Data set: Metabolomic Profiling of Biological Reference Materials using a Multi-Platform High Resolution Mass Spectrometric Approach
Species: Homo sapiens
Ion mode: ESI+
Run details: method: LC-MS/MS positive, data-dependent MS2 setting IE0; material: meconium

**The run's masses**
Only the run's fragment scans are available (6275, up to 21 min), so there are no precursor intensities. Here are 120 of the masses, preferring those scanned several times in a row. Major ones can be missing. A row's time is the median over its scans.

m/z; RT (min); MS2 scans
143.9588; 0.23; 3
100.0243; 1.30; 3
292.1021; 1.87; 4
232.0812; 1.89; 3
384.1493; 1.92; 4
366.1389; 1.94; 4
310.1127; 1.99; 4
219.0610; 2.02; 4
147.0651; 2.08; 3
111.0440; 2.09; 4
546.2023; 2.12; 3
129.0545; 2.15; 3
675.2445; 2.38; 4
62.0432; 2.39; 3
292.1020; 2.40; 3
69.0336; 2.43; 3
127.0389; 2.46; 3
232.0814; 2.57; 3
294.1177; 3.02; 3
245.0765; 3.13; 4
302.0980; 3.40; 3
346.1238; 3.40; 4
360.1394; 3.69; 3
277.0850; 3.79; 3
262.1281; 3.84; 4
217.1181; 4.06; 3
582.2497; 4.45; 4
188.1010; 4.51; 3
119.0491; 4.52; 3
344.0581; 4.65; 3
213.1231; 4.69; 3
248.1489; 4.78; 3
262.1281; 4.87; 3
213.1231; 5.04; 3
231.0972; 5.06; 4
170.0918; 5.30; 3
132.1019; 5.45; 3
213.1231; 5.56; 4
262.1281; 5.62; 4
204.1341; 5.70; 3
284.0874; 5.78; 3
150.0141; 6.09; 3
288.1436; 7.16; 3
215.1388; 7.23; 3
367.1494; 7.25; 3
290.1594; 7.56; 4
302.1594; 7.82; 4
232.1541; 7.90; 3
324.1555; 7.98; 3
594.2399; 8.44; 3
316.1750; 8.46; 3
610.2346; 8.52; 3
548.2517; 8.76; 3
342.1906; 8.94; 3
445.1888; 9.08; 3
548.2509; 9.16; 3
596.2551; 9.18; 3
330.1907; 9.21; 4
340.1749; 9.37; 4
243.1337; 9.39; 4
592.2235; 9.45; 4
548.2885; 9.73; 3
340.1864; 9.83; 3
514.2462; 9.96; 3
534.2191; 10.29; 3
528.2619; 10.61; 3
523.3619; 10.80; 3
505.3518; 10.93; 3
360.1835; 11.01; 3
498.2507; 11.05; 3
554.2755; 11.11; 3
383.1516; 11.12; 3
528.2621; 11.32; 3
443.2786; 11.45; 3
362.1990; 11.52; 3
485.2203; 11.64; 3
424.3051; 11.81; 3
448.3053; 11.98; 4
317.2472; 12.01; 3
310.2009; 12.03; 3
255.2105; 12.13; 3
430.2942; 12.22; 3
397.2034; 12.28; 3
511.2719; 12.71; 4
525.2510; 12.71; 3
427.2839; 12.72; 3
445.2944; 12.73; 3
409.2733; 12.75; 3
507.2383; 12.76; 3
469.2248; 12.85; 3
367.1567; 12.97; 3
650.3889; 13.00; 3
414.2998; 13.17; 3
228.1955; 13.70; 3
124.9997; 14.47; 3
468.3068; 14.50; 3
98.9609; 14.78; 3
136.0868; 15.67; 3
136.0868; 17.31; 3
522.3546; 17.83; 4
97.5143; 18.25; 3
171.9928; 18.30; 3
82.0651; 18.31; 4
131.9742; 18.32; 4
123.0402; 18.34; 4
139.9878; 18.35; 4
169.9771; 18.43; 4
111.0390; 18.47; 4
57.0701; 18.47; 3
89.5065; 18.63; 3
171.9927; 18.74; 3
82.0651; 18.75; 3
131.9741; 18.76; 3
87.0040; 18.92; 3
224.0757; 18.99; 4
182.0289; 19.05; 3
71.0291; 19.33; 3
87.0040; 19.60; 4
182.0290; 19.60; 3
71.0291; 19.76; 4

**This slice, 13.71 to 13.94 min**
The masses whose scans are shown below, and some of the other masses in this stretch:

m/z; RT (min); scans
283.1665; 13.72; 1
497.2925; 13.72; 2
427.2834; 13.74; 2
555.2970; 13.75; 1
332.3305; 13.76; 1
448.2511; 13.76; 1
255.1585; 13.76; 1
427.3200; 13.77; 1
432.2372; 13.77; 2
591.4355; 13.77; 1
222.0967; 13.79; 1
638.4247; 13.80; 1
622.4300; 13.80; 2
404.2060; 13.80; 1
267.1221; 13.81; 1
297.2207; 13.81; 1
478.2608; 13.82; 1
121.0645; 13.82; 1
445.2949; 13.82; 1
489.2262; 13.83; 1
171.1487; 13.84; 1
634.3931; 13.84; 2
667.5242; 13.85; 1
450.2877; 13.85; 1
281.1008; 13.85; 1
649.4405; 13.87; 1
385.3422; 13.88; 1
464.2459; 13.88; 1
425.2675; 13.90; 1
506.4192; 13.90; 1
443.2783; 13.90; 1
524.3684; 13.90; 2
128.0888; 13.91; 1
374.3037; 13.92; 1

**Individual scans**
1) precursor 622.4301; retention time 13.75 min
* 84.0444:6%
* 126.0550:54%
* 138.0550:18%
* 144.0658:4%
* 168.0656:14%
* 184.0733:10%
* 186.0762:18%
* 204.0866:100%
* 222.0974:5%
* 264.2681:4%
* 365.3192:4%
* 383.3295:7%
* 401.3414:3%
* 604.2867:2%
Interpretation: C35H60NO8+; most likely C35H59NO8 as [M+H]+. No structure assigned.
Assigned peaks:
  84.0444: C4H6NO+
  126.0550: C6H8NO2+
  138.0550: C7H8NO2+
  144.0658: C6H10NO3+
  168.0656: C8H10NO3+
  186.0762: C8H12NO4+
  204.0866: C8H14NO5+
  222.0974: C8H16NO6+
  383.3295: C27H43O+

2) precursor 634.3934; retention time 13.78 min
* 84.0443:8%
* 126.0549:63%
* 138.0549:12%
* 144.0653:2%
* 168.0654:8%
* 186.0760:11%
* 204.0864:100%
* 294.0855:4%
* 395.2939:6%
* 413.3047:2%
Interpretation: Ion formula probably C35H56NO9+.
Assigned peaks:
  84.0443: C4H6NO+
  126.0549: C6H8NO2+
  138.0549: C7H8NO2+
  168.0654: C8H10NO3+
  186.0760: C8H12NO4+
  204.0864: C8H14NO5+
  395.2939: C27H39O2+
Ranked candidates for C35H55NO9 [M+H]+:
  CC(=O)NC1C(OC2CCC3(C)C(CCC4C3CC(=O)C3(C)C4CC4OC5(CCC(C)CO5)C(C)C43)C2)OC(CO)C(O)C1O, p=0.12
  CC(=O)NC1C(OC2CCC3(C)C(=CCC4C3CCC3(C)C4CC4OC5(CCC(C)CO5)C(C)C43O)C2)OC(CO)C(O)C1O (in silico), p=0.06
  none of these, p=0.82

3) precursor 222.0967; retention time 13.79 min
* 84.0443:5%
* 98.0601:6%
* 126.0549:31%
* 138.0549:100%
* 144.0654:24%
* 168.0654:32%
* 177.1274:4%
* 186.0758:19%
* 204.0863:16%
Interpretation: [M+H]+, C8H15NO6, CC(=O)NC1C(O)OC(CO)C(O)C1O, N-acetylglucosamine [level 2] Alternative with the same formula: N-Acetyl-D-Mannosamine (CC(O)=NC(C=O)C(O)C(O)C(O)CO). Belongs to Organic oxygen compounds / Organooxygen compounds.
Assigned peaks:
  84.0443: C4H6NO+
  98.0601: C5H8NO+
  126.0549: C6H8NO2+
  138.0549: C7H8NO2+
  144.0654: C6H10NO3+ loss of C2H6O3
  168.0654: C8H10NO3+ loss of 3 H2O
  186.0758: C8H12NO4+ loss of 2 H2O
  204.0863: C8H14NO5+ loss of H2O

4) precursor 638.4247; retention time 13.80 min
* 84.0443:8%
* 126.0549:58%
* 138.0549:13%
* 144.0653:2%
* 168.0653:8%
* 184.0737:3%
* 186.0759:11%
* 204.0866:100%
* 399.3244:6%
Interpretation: C35H60NO9+; most likely C35H59NO9 as [M+H]+. No structure assigned.
Assigned peaks:
  84.0443: C4H6NO+
  126.0549: C6H8NO2+
  138.0549: C7H8NO2+
  168.0653: C8H10NO3+
  186.0759: C8H12NO4+
  204.0866: C8H14NO5+
  399.3244: C27H43O2+
Ranked candidates for C35H59NO9 [M+H]+:
  CC(=O)NC1C(OC2CC3CC(O)CCC3(C)C3CCC4(C)C(C(C)CCCC(C)C(=O)O)CCC4C23)OC(CO)C(O)C1O (in silico), p=0.09
  CC(=O)NC1C(OC2CCC3(C)C(C2)CC(O)C2C3CCC3(C)C(C(C)CCCC(C)C(=O)O)CCC23)OC(CO)C(O)C1O (in silico), p=0.03
  none of these, p=0.88

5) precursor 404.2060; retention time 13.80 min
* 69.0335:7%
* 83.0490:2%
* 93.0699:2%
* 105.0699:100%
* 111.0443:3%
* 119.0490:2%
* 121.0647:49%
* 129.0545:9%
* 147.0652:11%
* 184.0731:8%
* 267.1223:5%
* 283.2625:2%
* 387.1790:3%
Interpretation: C22H30NO6+; most likely C22H26O6 as [M+NH4]+. No structure assigned.
Assigned peaks:
  69.0335: C4H5O+
  105.0699: C8H9+
  121.0647: C8H9O+
  129.0545: C6H9O3+
  147.0652: C6H11O4+
  267.1223: C14H19O5+
Ranked candidates for C22H26O6 [M+NH4]+:
  Cc1ccc(C2OC3COC(c4ccc(C)cc4)OC3C(C(O)CO)O2)cc1, p=0.47
  Cc1ccc(C2OCC(C(O)C(O)C3COC(c4ccc(C)cc4)O3)O2)cc1, p=0.09
  Cc1ccccc1C1OC2COC(c3ccccc3C)OC2C(C(O)CO)O1, p=0.04
  Cc1ccc(C2OCC(C3OC(c4ccc(C)cc4)OC3C(O)CO)O2)cc1, p=0.03
  none of these, p=0.37

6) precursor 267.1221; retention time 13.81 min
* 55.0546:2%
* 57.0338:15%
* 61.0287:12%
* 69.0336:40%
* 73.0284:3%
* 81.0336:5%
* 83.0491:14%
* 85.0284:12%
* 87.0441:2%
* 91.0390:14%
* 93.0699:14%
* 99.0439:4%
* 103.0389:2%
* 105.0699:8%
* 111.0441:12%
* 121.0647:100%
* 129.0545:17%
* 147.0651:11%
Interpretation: The ion is C14H19O5+.
Assigned peaks:
  57.0338: C3H5O+
  61.0287: C2H5O2+
  69.0336: C4H5O+
  81.0336: C5H5O+
  83.0491: C5H7O+
  85.0284: C4H5O2+
  91.0390: C3H7O3+
  93.0699: C7H9+
  105.0699: C8H9+
  111.0441: C6H7O2+
  121.0647: C8H9O+
  129.0545: C6H9O3+
  147.0651: C6H11O4+
Ranked candidates for C14H20O6 [M+H-H2O]+:
  Cc1ccc(C2OC(CO)C(O)C(C(O)CO)O2)cc1, p=0.06
  Cc1ccc(C2OCC(O)C(C(O)C(O)CO)O2)cc1, p=0.06
  none of these, p=0.88

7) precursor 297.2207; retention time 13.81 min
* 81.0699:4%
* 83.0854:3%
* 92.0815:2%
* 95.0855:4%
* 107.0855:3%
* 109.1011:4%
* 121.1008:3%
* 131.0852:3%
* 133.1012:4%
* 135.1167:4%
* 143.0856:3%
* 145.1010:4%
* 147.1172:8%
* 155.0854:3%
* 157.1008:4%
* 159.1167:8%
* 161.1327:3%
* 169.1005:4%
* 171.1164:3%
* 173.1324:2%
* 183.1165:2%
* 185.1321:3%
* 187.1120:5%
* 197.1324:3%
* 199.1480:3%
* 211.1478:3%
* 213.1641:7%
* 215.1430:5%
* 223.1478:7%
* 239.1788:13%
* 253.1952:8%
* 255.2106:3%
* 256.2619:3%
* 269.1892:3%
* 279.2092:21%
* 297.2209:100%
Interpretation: The ion is C21H29O+. Likely class: Steroids and steroid derivatives.
Assigned peaks:
  81.0699: C6H9+
  83.0854: C6H11+
  95.0855: C7H11+
  107.0855: C8H11+
  109.1011: C8H13+
  121.1008: C9H13+
  131.0852: C10H11+
  133.1012: C10H13+
  135.1167: C10H15+
  143.0856: C11H11+
  145.1010: C11H13+
  147.1172: C11H15+
  155.0854: C12H11+
  157.1008: C12H13+
  159.1167: C12H15+
  161.1327: C12H17+
  169.1005: C13H13+
  171.1164: C13H15+
  173.1324: C13H17+
  183.1165: C14H15+
  185.1321: C14H17+
  187.1120: C13H15O+
  197.1324: C15H17+
  199.1480: C15H19+ loss of C6H10O
  211.1478: C16H19+ loss of C5H10O
  213.1641: C16H21+ loss of C5H8O
  215.1430: C15H19O+ loss of C6H10
  223.1478: C17H19+ loss of C4H10O
  239.1788: C18H23+ loss of C3H6O
  253.1952: C19H25+ loss of C2H4O
  255.2106: C19H27+ loss of C2H2O
  269.1892: C19H25O+ loss of C2H4
  297.2209: precursor

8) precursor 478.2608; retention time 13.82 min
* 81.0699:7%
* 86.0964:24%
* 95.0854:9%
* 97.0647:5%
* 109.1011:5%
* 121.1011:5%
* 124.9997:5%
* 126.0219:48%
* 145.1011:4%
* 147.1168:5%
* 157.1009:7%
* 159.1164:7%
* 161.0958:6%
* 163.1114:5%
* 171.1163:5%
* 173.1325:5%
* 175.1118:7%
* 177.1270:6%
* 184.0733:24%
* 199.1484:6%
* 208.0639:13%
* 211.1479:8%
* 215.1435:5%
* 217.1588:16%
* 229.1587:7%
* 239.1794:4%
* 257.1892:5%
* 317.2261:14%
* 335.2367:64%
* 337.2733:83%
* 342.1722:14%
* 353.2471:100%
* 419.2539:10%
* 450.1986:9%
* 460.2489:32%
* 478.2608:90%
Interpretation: C26H40NO5S+; most likely C26H39NO5S as [M+H]+. No structure assigned. Likely class: Steroids and steroid derivatives.
Assigned peaks:
  81.0699: C6H9+
  86.0964: C5H12N+
  95.0854: C7H11+
  97.0647: C6H9O+
  109.1011: C8H13+
  121.1011: C9H13+
  126.0219: C2H8NO3S+
  145.1011: C11H13+
  147.1168: C11H15+
  157.1009: C12H13+
  159.1164: C12H15+
  161.0958: C11H13O+
  163.1114: C11H15O+
  171.1163: C13H15+
  173.1325: C13H17+
  175.1118: C12H15O+
  177.1270: C12H17O+
  199.1484: C15H19+
  208.0639: C7H14NO4S+
  211.1479: C16H19+
  215.1435: C15H19O+
  217.1588: C15H21O+
  229.1587: C16H21O+
  239.1794: C18H23+
  257.1892: C18H25O+
  317.2261: C24H29+
  335.2367: C24H31O+
  337.2733: C21H37O3+
  342.1722: C17H28NO4S+
  353.2471: C24H33O2+
  478.2608: precursor
Ranked candidates:
  CC(CCC(=O)NCCS(=O)(=O)O)C1CCC2C3C=CC4=CC(=O)CCC4(C)C3CCC12C as [M+H]+ (in silico), p=0.19
  CC(CCC(=O)NCCS(=O)(=O)O)C1CCC2C3C(O)CC4=CC(=O)CCC4(C)C3CCC12C as [M+H-H2O]+, p=0.06
  none of these, p=0.75

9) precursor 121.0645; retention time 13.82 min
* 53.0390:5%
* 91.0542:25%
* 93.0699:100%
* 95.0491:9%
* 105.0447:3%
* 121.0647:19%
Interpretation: The ion is C8H9O+. Likely class: Benzene and substituted derivatives.
Assigned peaks:
  53.0390: C4H5+ loss of C4H4O
  91.0542: C7H7+ loss of CH2O
  93.0699: C7H9+ loss of CO
  95.0491: C6H7O+ loss of C2H2
  121.0647: precursor

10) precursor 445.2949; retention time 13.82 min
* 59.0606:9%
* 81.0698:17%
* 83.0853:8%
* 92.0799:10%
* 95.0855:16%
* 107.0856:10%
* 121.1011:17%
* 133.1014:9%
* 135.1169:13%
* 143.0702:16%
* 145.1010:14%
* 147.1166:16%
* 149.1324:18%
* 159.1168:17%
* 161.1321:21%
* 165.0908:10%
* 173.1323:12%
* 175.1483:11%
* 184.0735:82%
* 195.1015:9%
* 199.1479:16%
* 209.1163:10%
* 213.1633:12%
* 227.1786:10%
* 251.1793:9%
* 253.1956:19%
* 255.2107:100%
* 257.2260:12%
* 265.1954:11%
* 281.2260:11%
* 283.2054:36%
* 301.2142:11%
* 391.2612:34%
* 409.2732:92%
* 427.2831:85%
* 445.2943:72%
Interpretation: Level 4: C27H41O5+.
Assigned peaks:
  81.0698: C6H9+
  83.0853: C6H11+
  95.0855: C7H11+
  107.0856: C8H11+
  121.1011: C9H13+
  133.1014: C10H13+
  135.1169: C10H15+
  143.0702: C7H11O3+
  145.1010: C11H13+
  147.1166: C11H15+
  149.1324: C11H17+
  159.1168: C12H15+
  161.1321: C12H17+
  165.0908: C10H13O2+
  173.1323: C13H17+
  175.1483: C13H19+
  195.1015: C11H15O3+
  199.1479: C15H19+
  209.1163: C12H17O3+
  213.1633: C16H21+
  227.1786: C17H23+
  251.1793: C19H23+
  253.1956: C19H25+
  255.2107: C19H27+
  257.2260: C19H29+
  265.1954: C20H25+
  281.2260: C21H29+
  283.2054: C20H27O+
  409.2732: C27H37O3+ loss of 2 H2O
  427.2831: C27H39O4+ loss of H2O
  445.2943: precursor

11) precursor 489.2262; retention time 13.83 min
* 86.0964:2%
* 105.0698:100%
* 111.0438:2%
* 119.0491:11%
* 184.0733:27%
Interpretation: Tentative formulas, best first: C30H33O6+, score 0.83; C22H37N2O8S+, score 0.15. Under C30H33O6+: fragment formulas: 119.0491 C8H7O+, 105.0698 C8H9+.

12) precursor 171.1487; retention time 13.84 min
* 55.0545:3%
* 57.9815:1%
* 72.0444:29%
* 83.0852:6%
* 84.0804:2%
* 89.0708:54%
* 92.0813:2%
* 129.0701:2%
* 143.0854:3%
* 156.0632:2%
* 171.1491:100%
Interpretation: C9H19N2O+; most likely C9H18N2O as [M+H]+. No structure assigned.
Assigned peaks:
  55.0545: C4H7+
  72.0444: C3H6NO+ loss of C6H13N
  83.0852: C6H11+ loss of C3H8N2O
  89.0708: C3H9N2O+ loss of C6H10
  171.1491: precursor
Ranked candidates for C9H18N2O [M+H]+:
  3-Cyclohexyl-1,1-dimethylurea, CN(C)C(=O)NC1CCCCC1, p=0.28
  none of these, p=0.72

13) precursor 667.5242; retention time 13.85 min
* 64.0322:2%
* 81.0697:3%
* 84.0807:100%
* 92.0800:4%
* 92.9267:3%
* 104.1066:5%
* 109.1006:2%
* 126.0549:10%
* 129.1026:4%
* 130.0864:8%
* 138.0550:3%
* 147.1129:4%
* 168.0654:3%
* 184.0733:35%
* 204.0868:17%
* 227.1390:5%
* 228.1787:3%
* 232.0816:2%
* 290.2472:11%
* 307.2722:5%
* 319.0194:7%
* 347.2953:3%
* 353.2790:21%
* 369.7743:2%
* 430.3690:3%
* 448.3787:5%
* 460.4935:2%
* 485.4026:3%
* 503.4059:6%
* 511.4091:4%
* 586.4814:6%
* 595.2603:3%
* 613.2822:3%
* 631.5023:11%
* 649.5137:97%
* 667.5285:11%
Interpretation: Mass differences fit H2O to 649.5137, 2 H2O to 631.5023. Small ions: 130.0864 C6H12NO2+, 126.0549 C6H8NO2+, 84.0807 C5H10N+.

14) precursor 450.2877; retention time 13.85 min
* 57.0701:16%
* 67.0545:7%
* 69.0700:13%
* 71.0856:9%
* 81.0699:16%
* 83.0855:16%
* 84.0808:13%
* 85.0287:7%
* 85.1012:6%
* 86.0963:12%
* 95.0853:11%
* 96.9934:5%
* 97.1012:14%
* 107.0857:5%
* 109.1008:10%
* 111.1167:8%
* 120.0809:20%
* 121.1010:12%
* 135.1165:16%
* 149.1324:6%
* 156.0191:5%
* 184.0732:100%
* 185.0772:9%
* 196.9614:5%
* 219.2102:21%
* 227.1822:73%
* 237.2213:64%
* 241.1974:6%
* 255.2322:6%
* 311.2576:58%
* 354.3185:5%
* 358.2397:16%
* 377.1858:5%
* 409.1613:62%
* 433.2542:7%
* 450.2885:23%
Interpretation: Tentative formulas, best first: C22H44NO6S+, score 0.74. Under C22H44NO6S+: peaks explained: 358.2397 C19H36NO3S+, 311.2576 C19H35O3+, 255.2322 C16H31O2+, 241.1974 C15H29S+, 237.2213 C16H29O+, 227.1822 C14H27S+, 219.2102 C16H27+, 149.1324 C11H17+, 135.1165 C10H15+, 121.1010 C9H13+, 120.0809 C8H10N+, 111.1167 C8H15+, 109.1008 C8H13+, 107.0857 C8H11+, 97.1012 C7H13+, 95.0853 C7H11+, 86.0963 C5H12N+, 85.1012 C6H13+, 85.0287 C4H5O2+, 84.0808 C5H10N+, 83.0855 C6H11+, 81.0699 C6H9+, 71.0856 C5H11+, 69.0700 C5H9+, 67.0545 C5H7+, 57.0701 C4H9+.

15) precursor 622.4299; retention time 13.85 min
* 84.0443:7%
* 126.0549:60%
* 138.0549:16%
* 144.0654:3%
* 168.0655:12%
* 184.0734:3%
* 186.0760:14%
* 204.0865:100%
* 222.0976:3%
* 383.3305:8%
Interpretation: C35H60NO8+; most likely C35H59NO8 as [M+H]+. No structure assigned. Likely class: Steroids and steroid derivatives.
Assigned peaks:
  84.0443: C4H6NO+
  126.0549: C6H8NO2+
  138.0549: C7H8NO2+
  168.0655: C8H10NO3+
  186.0760: C8H12NO4+
  204.0865: C8H14NO5+
  383.3305: C27H43O+

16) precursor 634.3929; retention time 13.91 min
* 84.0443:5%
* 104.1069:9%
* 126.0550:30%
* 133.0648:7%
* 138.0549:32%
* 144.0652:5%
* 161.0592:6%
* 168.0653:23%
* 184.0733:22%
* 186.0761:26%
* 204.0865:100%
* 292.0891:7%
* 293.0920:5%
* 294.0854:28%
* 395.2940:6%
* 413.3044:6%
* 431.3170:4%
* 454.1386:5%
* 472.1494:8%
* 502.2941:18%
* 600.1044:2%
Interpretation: Ion formula probably C35H56NO9+.
Assigned peaks:
  84.0443: C4H6NO+
  104.1069: C5H14NO+
  126.0550: C6H8NO2+
  133.0648: C9H9O+
  138.0549: C7H8NO2+
  144.0652: C6H10NO3+
  161.0592: C10H9O2+
  168.0653: C8H10NO3+
  186.0761: C8H12NO4+
  204.0865: C8H14NO5+
  395.2940: C27H39O2+
  413.3044: C27H41O3+
  502.2941: C32H40NO4+
Ranked candidates for C35H55NO9 [M+H]+:
  CC(=O)NC1C(OC2CCC3(C)C(CCC4C3CC(=O)C3(C)C4CC4OC5(CCC(C)CO5)C(C)C43)C2)OC(CO)C(O)C1O, p=0.12
  CC(=O)NC1C(OC2CCC3(C)C(=CCC4C3CCC3(C)C4CC4OC5(CCC(C)CO5)C(C)C43O)C2)OC(CO)C(O)C1O (in silico), p=0.06
  none of these, p=0.82

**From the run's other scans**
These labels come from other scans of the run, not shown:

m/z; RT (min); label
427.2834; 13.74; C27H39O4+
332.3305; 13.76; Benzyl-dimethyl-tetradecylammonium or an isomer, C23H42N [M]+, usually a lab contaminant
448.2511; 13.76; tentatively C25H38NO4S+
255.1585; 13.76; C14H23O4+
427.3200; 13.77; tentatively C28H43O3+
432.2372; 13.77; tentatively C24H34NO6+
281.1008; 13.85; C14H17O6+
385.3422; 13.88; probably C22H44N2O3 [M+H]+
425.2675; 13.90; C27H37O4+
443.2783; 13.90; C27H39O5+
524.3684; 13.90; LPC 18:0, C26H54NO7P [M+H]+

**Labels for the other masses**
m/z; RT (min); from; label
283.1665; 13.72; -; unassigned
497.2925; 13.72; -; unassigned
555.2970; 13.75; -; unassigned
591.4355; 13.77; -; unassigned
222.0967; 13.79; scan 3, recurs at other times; putatively N-acetylglucosamine or an isomer, C8H15NO6 [M+H]+ (perhaps background, or a peak's tail)
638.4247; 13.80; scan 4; probably C35H59NO9 [M+H]+
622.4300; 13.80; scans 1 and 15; probably C35H59NO8 [M+H]+
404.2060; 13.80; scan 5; probably C22H26O6 [M+NH4]+
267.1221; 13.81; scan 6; C14H19O5+
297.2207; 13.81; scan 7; C21H29O+
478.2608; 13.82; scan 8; probably C26H39NO5S [M+H]+
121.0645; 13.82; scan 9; C8H9O+
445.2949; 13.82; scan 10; C27H41O5+
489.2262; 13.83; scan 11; unassigned
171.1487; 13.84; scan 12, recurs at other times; probably C9H18N2O [M+H]+ (perhaps background, or a peak's tail)
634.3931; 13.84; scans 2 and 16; tentatively C35H56NO9+
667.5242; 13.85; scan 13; unassigned
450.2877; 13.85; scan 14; unassigned
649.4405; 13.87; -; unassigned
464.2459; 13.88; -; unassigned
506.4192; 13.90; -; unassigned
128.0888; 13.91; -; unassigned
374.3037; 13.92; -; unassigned